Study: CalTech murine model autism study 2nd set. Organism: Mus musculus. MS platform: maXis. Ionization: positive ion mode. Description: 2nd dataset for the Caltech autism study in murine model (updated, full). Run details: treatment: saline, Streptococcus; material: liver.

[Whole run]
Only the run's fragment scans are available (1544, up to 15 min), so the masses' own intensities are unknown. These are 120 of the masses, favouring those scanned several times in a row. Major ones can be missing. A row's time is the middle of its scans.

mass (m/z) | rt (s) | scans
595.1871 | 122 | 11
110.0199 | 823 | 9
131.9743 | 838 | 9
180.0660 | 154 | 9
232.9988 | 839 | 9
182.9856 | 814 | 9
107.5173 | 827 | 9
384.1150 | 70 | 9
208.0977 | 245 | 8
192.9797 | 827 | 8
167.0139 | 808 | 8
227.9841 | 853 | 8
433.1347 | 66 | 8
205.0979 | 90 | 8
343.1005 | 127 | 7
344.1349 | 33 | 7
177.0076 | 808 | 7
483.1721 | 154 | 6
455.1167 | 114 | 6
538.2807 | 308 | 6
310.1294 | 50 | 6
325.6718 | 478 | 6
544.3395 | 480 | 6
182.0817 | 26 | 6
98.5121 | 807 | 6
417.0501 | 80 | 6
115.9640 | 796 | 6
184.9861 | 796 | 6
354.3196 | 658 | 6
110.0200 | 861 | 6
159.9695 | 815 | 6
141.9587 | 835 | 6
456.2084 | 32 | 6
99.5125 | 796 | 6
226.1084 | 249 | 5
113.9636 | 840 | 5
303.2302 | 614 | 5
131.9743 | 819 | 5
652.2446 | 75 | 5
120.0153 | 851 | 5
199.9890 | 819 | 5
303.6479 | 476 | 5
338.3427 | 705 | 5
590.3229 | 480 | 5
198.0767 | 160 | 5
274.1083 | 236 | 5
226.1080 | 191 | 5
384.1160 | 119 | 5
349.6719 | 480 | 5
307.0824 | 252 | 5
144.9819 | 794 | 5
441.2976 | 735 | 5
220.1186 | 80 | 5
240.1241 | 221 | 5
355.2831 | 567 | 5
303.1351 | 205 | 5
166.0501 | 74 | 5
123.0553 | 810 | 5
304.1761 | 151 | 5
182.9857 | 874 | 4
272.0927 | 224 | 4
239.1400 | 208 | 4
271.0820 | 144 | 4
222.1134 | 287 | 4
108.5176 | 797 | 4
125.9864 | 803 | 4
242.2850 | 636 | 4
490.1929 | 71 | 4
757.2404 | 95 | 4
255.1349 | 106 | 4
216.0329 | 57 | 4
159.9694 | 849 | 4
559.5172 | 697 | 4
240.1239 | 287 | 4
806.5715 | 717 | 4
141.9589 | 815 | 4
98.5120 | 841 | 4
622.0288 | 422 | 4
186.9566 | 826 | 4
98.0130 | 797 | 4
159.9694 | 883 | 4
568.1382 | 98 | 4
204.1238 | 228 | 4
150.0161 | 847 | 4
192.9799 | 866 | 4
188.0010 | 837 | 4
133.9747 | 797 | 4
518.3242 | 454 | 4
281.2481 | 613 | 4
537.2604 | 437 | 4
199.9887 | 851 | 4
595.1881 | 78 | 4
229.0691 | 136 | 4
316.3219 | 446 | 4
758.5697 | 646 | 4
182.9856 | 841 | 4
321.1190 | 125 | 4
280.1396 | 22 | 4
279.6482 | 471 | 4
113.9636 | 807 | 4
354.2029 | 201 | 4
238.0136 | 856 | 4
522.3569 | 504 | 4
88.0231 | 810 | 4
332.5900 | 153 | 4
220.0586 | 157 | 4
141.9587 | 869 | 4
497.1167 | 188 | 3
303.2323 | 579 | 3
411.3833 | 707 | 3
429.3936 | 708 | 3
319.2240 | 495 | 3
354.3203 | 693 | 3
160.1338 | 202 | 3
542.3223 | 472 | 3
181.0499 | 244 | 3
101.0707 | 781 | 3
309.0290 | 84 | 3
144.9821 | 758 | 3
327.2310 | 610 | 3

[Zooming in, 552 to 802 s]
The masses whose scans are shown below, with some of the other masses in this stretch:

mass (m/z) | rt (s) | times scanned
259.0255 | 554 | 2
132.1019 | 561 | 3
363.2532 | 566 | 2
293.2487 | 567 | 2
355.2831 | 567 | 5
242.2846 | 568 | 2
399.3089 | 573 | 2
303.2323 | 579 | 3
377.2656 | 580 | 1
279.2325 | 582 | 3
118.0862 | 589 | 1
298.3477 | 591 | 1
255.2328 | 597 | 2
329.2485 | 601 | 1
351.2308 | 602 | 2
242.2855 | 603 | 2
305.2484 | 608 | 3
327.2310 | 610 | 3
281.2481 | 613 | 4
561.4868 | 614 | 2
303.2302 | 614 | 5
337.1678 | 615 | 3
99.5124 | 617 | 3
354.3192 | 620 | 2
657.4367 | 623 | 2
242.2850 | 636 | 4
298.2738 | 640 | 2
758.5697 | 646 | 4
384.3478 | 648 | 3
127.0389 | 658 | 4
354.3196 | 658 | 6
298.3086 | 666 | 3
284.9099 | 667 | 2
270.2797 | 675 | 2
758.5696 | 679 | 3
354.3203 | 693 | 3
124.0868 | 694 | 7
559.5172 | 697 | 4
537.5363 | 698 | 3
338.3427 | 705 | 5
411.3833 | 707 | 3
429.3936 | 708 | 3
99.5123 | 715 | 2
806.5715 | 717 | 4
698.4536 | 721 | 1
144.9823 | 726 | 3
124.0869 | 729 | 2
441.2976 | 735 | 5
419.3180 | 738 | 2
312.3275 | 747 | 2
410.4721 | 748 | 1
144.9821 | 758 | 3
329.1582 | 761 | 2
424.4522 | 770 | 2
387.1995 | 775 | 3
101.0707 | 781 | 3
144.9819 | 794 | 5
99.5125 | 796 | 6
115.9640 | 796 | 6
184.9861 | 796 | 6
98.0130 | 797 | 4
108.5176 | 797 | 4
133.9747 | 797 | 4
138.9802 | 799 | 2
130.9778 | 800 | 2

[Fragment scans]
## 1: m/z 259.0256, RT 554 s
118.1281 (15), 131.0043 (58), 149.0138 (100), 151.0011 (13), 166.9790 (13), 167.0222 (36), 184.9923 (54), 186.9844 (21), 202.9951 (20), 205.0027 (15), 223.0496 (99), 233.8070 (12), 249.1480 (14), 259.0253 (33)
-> Likely metal adduct ion.

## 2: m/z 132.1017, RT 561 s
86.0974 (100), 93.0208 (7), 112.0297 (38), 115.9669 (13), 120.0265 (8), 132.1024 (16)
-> Ion C6H14NO2+, likely [M+H]+ of C6H13NO2; structure open. Class: Carboxylic acids and derivatives.
Assigned peaks: 86.0974: C5H12N+; 132.1024: C6H14NO2+ (precursor)

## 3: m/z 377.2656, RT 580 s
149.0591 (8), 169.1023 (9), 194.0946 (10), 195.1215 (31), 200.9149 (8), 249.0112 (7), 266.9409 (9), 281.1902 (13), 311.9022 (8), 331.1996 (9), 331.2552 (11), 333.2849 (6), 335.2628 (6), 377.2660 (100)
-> Composition C21H38NaO4+; not identified further. This ion alone may not settle the call.

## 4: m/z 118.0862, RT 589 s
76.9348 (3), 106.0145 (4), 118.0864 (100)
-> Composition C5H12NO2+; not identified further. This scan alone may not settle the call.

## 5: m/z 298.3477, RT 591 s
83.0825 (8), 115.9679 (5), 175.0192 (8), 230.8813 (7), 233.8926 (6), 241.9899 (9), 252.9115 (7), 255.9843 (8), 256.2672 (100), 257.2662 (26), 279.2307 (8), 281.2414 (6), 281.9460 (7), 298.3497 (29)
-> Tentative composition C20H44N+. This scan alone may not settle the call. Some main peaks are unassigned, so the spectrum may be mixed.

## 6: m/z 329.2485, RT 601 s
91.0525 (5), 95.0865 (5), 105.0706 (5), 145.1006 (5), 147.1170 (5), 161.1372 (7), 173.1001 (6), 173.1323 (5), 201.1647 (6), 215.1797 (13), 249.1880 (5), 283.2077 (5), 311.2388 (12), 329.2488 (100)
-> Composition C22H33O2+; not identified further.
Assigned peaks: 95.0865: C7H11+; 105.0706: C8H9+; 145.1006: C11H13+; 147.1170: C11H15+; 173.1323: C13H17+; 201.1647: C15H21+; 215.1797: C16H23+; 283.2077: C20H27O+; 311.2388: C22H31O+; 329.2488: C22H33O2+ (precursor)

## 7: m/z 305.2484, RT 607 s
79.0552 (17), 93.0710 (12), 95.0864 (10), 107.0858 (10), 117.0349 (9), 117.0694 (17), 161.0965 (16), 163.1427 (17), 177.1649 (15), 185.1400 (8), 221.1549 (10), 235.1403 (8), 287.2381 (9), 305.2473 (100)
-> Composition C20H33O2+; not identified further.
Possible structures for C20H32O2 [M+H]+ (probability): Drostanolone, CC1CC2(C)C(CCC3C4CCC(O)C4(C)CCC32)CC1=O 0.10; Methandriol, CC12CCC(O)CC1=CCC1C2CCC2(C)C1CCC2(C)O 0.05; other 0.85
Assigned peaks: 79.0552: C6H7+; 93.0710: C7H9+; 95.0864: C7H11+; 107.0858: C8H11+; 117.0349: C8H5O+; 117.0694: C9H9+; 161.0965: C11H13O+; 177.1649: C13H21+; 221.1549: C14H21O2+; 287.2381: C20H31O+; 305.2473: C20H33O2+ (precursor)

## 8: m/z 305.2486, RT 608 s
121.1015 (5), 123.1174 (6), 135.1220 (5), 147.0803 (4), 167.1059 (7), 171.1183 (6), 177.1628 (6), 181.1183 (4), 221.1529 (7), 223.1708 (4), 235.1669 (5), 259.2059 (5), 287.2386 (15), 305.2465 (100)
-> Composition C20H33O2+; not identified further.
Assigned peaks: 121.1015: C9H13+; 123.1174: C9H15+; 147.0803: C10H11O+; 167.1059: C10H15O2+; 177.1628: C13H21+; 221.1529: C14H21O2+; 223.1708: C14H23O2+; 259.2059: C18H27O+; 287.2386: C20H31O+; 305.2465: C20H33O2+ (precursor)

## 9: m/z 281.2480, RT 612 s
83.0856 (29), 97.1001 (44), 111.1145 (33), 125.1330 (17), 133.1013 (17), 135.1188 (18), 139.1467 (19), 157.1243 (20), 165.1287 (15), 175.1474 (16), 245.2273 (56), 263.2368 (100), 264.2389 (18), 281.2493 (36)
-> Composition C18H33O2+; not identified further. Class: Fatty Acyls.
Assigned peaks: 83.0856: C6H11+; 97.1001: C7H13+; 125.1330: C9H17+; 133.1013: C10H13+; 165.1287: C11H17O+; 245.2273: C18H29+; 263.2368: C18H31O+; 281.2493: C18H33O2+ (precursor)

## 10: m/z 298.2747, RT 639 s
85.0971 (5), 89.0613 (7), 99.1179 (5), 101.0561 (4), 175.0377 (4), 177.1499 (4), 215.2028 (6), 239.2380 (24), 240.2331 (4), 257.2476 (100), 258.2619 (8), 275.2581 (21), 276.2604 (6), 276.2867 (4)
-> Composition C18H36NO2+; not identified further.
Assigned peaks: 99.1179: C7H15+; 239.2380: C16H31O+; 257.2476: C16H33O2+

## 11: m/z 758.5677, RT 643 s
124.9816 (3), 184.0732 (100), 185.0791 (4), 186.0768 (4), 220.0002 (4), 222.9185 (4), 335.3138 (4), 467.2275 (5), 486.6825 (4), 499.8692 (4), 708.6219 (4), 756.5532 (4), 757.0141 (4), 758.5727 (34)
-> phosphatidylcholine; PC 34:2; C42H80NO8P; [M+H]+.
Assigned peaks: 184.0732: C5H15NO4P+; 220.0002: C6H7NO6P+; 758.5727: C42H81NO8P+ (precursor)

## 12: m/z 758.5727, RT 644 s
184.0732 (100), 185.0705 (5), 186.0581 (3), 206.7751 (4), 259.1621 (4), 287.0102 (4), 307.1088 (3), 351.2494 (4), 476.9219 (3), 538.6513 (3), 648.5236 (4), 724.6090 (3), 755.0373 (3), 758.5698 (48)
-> [M+H]+ of PC 34:2, C42H80NO8P (rule-based lipid annotation).
Assigned peaks: 184.0732: C5H15NO4P+; 758.5698: C42H81NO8P+ (precursor)

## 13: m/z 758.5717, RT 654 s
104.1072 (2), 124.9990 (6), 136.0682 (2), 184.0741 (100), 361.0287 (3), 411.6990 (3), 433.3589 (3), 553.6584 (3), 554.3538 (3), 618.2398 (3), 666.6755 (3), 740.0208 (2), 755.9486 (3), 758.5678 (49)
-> PC 34:2, C42H80NO8P, [M+H]+; phosphatidylcholine by its class-specific fragments.
Assigned peaks: 124.9990: C2H6O4P+; 184.0741: C5H15NO4P+; 758.5678: C42H81NO8P+ (precursor)

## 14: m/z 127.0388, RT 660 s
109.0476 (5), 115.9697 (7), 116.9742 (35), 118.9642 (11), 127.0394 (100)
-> Tentative composition C6H7O3+.

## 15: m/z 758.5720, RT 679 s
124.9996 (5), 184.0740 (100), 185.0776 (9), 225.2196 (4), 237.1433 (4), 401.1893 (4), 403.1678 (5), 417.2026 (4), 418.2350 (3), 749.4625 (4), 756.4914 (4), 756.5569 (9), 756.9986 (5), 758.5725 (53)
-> PC 34:2, C42H80NO8P, [M+H]+; phosphatidylcholine by its class-specific fragments.
Assigned peaks: 124.9996: C2H6O4P+; 184.0740: C5H15NO4P+; 417.2026: C20H34O7P+; 758.5725: C42H81NO8P+ (precursor)

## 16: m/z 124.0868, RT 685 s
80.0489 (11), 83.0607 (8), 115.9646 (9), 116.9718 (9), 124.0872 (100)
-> Composition C6H10N3+; not identified further.
Assigned peaks: 80.0489: C5H6N+; 83.0607: C4H7N2+; 124.0872: C6H10N3+ (precursor)

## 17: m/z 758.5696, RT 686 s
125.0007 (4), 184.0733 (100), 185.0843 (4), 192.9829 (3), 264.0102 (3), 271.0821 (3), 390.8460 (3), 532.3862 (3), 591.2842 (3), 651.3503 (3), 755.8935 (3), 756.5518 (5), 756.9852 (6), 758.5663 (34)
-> Fragments are those of a phosphatidylcholine. Mass fits PC 34:2, C42H80NO8P, as [M+H]+.
Assigned peaks: 184.0733: C5H15NO4P+; 758.5663: C42H81NO8P+ (precursor)

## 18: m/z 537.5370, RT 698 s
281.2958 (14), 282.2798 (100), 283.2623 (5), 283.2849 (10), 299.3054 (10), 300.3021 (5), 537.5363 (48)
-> Ion C34H69N2O2+, likely [M+H]+ of C34H68N2O2; structure open. Class: Fatty Acyls.
Possible structures for C34H68N2O2 [M+H]+ (probability): N-[2-(hexadecanoylamino)ethyl]hexadecanamide, CCCCCCCCCCCCCCCC(=O)NCCNC(=O)CCCCCCCCCCCCCCC 0.58; other 0.42
Assigned peaks: 281.2958: C18H37N2+; 282.2798: C18H36NO+; 283.2623: C18H35O2+; 299.3054: C18H39N2O+; 537.5363: C34H69N2O2+ (precursor)

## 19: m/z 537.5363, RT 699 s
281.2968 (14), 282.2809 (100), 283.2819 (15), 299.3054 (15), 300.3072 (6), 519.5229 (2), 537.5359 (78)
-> Ion C34H69N2O2+, likely [M+H]+ of C34H68N2O2; structure open. Class: Fatty Acyls.
Possible structures for C34H68N2O2 [M+H]+ (probability): N-[2-(hexadecanoylamino)ethyl]hexadecanamide, CCCCCCCCCCCCCCCC(=O)NCCNC(=O)CCCCCCCCCCCCCCC 0.58; other 0.42
Assigned peaks: 281.2968: C18H37N2+; 282.2809: C18H36NO+; 299.3054: C18H39N2O+; 537.5359: C34H69N2O2+ (precursor)

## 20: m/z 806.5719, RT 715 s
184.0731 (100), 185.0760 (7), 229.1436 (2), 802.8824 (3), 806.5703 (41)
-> Fragments are those of a phosphatidylcholine. Mass fits PC 38:6, C46H80NO8P, as [M+H]+.
Assigned peaks: 184.0731: C5H15NO4P+; 806.5703: C46H81NO8P+ (precursor)

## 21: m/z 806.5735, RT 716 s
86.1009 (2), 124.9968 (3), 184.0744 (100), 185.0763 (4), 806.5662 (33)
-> Lipid: PC 38:6 (C46H80NO8P, [M+H]+).
Assigned peaks: 184.0744: C5H15NO4P+; 806.5662: C46H81NO8P+ (precursor)

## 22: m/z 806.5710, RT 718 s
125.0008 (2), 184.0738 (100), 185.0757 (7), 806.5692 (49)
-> PC 38:6, C46H80NO8P, [M+H]+; phosphatidylcholine by its class-specific fragments.
Assigned peaks: 184.0738: C5H15NO4P+; 806.5692: C46H81NO8P+ (precursor)

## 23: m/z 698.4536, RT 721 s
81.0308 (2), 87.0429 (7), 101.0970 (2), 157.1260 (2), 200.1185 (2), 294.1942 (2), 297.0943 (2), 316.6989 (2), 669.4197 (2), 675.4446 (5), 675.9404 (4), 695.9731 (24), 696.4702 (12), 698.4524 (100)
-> By mass alone: 101.0970 C6H13O+.

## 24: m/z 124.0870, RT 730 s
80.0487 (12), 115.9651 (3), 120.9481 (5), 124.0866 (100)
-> Ion C6H10N3+, likely [M+H]+ of C6H9N3; structure open.
Possible structures for C6H9N3 [M+H]+ (probability): 4-methylpyridine-2,3-diamine, Cc1ccnc(N)c1N 0.10; 2,3,3a,7a-tetrahydro-1H-pyrazolo[4,3-b]pyridine, C1=CC2NNCC2N=C1 0.04; other 0.86
Assigned peaks: 80.0487: C5H6N+; 124.0866: C6H10N3+ (precursor)

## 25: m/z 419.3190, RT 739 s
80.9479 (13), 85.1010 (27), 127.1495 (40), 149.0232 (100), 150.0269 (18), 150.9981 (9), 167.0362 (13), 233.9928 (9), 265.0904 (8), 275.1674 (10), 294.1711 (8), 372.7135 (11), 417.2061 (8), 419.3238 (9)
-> Tentative composition C26H43O4+. Class: Benzene and substituted derivatives.
Possible structures for C26H42O4 [M+H]+ (probability): Diisononyl phthalate, CC(C)CCCCCCOC(=O)c1ccccc1C(=O)OCCCCCCC(C)C 0.21; other 0.79
Assigned peaks: 85.1010: C6H13+; 127.1495: C9H19+; 149.0232: C8H5O3+

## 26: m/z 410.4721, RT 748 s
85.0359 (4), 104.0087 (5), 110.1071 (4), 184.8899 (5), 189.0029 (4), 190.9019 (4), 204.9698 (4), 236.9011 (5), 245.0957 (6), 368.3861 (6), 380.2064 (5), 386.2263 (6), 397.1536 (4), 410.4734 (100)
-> Tentative composition C28H60N+.

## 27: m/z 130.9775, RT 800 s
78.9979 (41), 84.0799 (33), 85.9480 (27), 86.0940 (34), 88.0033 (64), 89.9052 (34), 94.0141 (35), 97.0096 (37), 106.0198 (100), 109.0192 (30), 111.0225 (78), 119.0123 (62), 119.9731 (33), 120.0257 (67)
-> Unknown.

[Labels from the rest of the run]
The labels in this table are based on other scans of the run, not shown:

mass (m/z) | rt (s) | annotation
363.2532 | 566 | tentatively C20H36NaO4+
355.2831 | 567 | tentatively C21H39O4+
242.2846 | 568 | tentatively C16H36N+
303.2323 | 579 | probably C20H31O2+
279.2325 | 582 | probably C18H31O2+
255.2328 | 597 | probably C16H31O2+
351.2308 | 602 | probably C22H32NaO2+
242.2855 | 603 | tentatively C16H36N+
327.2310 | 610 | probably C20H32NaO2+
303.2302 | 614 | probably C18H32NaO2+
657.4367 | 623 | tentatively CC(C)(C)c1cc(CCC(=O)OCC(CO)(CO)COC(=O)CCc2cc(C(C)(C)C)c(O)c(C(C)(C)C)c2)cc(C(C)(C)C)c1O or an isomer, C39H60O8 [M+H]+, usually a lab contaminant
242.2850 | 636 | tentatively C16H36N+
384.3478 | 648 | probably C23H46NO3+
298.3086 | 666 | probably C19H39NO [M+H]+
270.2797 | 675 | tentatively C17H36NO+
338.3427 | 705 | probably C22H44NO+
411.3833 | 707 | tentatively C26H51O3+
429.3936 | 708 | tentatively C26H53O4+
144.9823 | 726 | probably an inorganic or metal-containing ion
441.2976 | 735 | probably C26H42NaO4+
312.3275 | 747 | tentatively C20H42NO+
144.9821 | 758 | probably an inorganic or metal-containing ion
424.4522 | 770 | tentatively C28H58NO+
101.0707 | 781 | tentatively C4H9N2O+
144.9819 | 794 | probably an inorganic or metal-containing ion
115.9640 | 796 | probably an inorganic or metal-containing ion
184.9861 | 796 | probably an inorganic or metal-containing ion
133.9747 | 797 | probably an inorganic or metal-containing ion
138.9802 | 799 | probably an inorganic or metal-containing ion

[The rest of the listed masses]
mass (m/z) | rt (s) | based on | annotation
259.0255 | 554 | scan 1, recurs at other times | probably a metal adduct ion (perhaps background, or a peak's tail)
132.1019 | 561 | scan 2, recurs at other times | probably C6H13NO2 [M+H]+ (perhaps background, or a peak's tail)
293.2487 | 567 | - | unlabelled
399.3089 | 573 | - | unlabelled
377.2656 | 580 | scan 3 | probably C21H38NaO4+
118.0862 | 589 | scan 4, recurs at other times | probably C5H12NO2+ (perhaps background, or a peak's tail)
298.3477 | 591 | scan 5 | tentatively C20H44N+ (the spectrum may be mixed)
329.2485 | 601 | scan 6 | C22H33O2+
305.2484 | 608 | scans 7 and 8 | C20H33O2+
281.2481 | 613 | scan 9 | C18H33O2+
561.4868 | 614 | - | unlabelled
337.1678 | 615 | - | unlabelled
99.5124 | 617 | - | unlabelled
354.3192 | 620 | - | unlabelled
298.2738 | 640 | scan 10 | C18H36NO2+
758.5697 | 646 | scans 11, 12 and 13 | PC 34:2, C42H80NO8P [M+H]+
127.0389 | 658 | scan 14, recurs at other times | tentatively C6H7O3+ (perhaps background, or a peak's tail)
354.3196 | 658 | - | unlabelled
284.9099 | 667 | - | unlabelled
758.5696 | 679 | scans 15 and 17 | PC 34:2, C42H80NO8P [M+H]+
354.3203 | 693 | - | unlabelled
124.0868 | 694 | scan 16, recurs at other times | C6H10N3+ (perhaps background, or a peak's tail)
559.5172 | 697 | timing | probably [M+Na]+ of the molecule that gives 537.5363 (C34H68N2O2)
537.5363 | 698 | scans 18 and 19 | probably C34H68N2O2 [M+H]+
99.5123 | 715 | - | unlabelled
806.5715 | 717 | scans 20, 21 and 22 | PC 38:6, C46H80NO8P [M+H]+
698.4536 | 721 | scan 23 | unlabelled
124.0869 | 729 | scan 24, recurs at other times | probably C6H9N3 [M+H]+ (perhaps background, or a peak's tail)
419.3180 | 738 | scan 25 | tentatively C26H43O4+
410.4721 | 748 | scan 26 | tentatively C28H60N+
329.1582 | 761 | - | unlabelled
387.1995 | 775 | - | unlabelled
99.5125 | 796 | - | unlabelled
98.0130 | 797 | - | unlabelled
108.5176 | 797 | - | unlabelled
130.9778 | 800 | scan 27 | unlabelled

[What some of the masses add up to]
- At 698 s, 2 masses probably come from one molecule, C34H68N2O2: 537.5363 [M+H]+ and 559.5172 [M+Na]+.